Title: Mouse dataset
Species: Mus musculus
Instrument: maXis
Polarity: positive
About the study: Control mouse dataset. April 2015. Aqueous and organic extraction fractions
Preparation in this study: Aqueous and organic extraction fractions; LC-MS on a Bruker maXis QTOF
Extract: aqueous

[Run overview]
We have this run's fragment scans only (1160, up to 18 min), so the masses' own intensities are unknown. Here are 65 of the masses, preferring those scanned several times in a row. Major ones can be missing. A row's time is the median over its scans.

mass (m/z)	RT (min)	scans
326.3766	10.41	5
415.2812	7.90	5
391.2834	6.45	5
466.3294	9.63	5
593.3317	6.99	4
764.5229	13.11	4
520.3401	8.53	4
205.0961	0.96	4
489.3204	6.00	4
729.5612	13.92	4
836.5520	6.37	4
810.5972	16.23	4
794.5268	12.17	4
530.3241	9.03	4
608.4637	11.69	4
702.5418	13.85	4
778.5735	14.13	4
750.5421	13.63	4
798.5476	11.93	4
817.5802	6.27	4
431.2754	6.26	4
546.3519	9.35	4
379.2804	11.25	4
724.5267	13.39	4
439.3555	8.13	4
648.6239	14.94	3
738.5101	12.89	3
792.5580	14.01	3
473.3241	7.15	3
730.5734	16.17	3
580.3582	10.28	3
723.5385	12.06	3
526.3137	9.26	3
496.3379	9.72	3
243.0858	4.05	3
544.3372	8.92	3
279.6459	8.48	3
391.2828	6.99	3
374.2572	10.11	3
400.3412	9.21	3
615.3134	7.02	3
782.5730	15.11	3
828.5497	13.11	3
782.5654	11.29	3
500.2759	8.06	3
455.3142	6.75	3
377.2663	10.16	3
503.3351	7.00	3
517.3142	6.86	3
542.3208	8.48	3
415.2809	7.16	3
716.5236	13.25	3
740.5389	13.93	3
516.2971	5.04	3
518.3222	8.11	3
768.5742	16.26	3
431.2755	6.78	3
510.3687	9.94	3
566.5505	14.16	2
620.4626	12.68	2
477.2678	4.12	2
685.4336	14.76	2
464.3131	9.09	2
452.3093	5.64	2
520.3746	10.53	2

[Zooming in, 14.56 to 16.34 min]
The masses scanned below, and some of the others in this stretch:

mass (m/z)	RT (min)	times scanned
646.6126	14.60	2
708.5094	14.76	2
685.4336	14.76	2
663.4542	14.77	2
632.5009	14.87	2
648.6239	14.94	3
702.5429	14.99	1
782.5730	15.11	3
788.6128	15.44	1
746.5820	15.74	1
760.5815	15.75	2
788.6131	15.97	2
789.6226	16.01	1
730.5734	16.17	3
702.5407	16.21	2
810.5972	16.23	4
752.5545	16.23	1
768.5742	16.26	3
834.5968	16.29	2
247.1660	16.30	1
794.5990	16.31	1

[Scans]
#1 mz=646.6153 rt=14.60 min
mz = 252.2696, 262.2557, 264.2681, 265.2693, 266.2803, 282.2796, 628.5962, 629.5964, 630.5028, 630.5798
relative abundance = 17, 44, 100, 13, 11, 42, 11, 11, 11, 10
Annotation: Level 3: Cer 18:1;O2/24:2 | C42H79NO3 | [M+H]+.
Fragment ions: 630.5798 C41H76NO3+ loss of CH4; 282.2796 C18H36NO+; 264.2681 C18H34N+; 252.2696 C17H34N+

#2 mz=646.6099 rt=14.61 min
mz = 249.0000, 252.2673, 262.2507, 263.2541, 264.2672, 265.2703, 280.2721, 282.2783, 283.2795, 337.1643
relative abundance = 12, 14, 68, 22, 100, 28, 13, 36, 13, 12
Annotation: Level 3: Cer 42:3;O2 | C42H79NO3 | [M+H]+.
Fragment ions: 282.2783 C18H36NO+; 264.2672 C18H34N+; 262.2507 C18H32N+; 252.2673 C17H34N+

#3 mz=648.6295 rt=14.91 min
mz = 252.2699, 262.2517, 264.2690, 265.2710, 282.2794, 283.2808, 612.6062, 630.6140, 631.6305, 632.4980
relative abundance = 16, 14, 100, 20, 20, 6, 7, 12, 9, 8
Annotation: [M+H]+ of Cer 18:1;O2/24:1, C42H81NO3 (rule-based lipid annotation). Double-bond positions are not determined.
Fragment ions: 630.6140 C42H80NO2+ loss of H2O; 612.6062 C42H78NO+ loss of 2 H2O; 282.2794 C18H36NO+; 264.2690 C18H34N+; 262.2517 C18H32N+

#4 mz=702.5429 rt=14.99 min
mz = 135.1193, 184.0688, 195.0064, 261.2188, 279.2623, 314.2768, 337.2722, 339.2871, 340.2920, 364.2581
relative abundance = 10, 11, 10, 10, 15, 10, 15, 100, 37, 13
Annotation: The ion is C39H77NO7P+. Estimated probability 0.99. Likely class: Glycerophospholipids.
Fragment ions: 364.2581 C18H39NO4P+; 339.2871 C21H39O3+; 337.2722 C21H37O3+

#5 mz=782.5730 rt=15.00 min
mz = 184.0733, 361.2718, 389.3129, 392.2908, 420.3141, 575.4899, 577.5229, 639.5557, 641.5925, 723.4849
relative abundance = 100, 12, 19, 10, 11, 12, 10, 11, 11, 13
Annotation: A weak lead: PC 36:4, C44H80NO8P, [M+H]+. This scan alone may not settle the call. Estimated probability 0.50.
Fragment ions: 577.5229 C40H67NO+•; 392.2908 C20H43NO4P+; 361.2718 C23H37O3+

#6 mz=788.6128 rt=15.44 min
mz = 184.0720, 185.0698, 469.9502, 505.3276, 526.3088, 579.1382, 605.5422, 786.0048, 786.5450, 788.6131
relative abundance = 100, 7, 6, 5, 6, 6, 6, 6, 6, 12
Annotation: phosphatidylcholine; PC 36:1; C44H86NO8P; [M+H]+.
Fragment ions: 788.6131 C44H87NO8P+ precursor; 505.3276 C26H50O7P+

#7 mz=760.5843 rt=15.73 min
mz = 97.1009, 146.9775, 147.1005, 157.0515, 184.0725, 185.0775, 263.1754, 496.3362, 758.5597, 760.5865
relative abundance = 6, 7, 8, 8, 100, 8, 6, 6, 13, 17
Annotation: [M+H]+ of PC 34:1, C42H82NO8P. Estimated probability 0.97.
Fragment ions: 760.5865 C42H83NO8P+ precursor; 496.3362 C24H51NO7P+; 263.1754 C13H28O3P+; 147.1005 C7H15O3+; 97.1009 C7H13+

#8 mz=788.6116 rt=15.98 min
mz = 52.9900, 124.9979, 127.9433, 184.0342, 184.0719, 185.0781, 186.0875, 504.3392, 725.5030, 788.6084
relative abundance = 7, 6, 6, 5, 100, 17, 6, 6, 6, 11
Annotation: phosphatidylcholine; PC 36:1; C44H86NO8P; [M+H]+.
Fragment ions: 788.6084 C44H87NO8P+ precursor; 186.0875 C5H17NO4P+

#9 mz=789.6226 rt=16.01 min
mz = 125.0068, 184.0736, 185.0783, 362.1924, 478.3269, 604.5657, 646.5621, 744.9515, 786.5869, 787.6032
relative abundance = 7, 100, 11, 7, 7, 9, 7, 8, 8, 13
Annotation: Tentative composition C44H87NO8P+. The selected precursor is its M+1 isotope peak. Estimated probability 0.58.

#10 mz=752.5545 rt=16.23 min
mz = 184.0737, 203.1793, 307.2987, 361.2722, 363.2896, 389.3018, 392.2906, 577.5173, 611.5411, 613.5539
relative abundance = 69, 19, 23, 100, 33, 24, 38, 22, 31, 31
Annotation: The ion is C43H79NO7P+. Estimated probability 0.99. Likely class: Glycerophospholipids.
Fragment ions: 613.5539 C41H73O3+; 611.5411 C41H71O3+; 577.5173 C37H69O4+; 392.2906 C20H43NO4P+; 389.3018 C25H41O3+; 363.2896 C23H39O3+; 361.2722 C23H37O3+; 307.2987 C21H39O+; 203.1793 C15H23+

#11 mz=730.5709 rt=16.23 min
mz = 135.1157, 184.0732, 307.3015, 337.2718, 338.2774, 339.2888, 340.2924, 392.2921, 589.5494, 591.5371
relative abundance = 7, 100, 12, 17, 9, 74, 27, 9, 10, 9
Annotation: The ion is C41H81NO7P+. Estimated probability 1.00. Likely class: Glycerophospholipids.
Fragment ions: 339.2888 C21H39O3+; 337.2718 C21H37O3+; 135.1157 C10H15+

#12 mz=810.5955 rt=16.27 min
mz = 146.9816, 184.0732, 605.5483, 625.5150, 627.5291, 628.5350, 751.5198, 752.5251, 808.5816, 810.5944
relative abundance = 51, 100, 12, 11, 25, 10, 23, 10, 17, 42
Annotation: The ion is C44H86NNaO8P+. Estimated probability 0.95. Likely class: Glycerophospholipids.
Fragment ions: 810.5944 C44H86NNaO8P+ precursor; 751.5198 C41H77NaO8P+ loss of C3H9N; 146.9816 C2H5NaO4P+

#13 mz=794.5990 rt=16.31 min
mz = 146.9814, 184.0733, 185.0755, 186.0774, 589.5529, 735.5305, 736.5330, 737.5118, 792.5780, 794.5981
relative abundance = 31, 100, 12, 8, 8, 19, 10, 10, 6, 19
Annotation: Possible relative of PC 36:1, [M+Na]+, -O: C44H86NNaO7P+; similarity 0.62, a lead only.

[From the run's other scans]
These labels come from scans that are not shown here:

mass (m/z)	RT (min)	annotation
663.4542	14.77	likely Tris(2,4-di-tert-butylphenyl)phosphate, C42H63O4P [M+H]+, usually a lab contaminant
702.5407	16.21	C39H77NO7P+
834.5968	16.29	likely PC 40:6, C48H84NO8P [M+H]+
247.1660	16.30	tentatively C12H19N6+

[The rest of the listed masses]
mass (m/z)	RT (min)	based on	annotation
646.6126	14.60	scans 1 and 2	Cer 18:1;O2/24:2, C42H79NO3 [M+H]+
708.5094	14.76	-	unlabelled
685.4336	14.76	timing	probably [M+Na]+ of the molecule that gives 663.4542 (likely Tris(2,4-di-tert-butylphenyl)phosphate), usually a lab contaminant
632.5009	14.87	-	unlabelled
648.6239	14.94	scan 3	Cer 18:1;O2/24:1, C42H81NO3 [M+H]+
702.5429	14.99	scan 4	C39H77NO7P+
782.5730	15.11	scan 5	tentatively PC 36:4, C44H80NO8P [M+H]+
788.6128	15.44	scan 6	PC 36:1, C44H86NO8P [M+H]+
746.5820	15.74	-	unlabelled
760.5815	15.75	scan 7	PC 34:1, C42H82NO8P [M+H]+
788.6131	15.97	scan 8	PC 36:1, C44H86NO8P [M+H]+
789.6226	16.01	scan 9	perhaps an isotope peak of C44H87NO8P+
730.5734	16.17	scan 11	C41H81NO7P+
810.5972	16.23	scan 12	C44H86NNaO8P+
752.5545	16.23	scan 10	C43H79NO7P+
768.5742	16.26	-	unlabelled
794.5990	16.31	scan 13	unlabelled

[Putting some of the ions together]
- At 14.77 min, 2 masses probably come from one molecule, likely Tris(2,4-di-tert-butylphenyl)phosphate (C42H63O4P), usually a lab contaminant: 663.4542 [M+H]+ and 685.4336 [M+Na]+.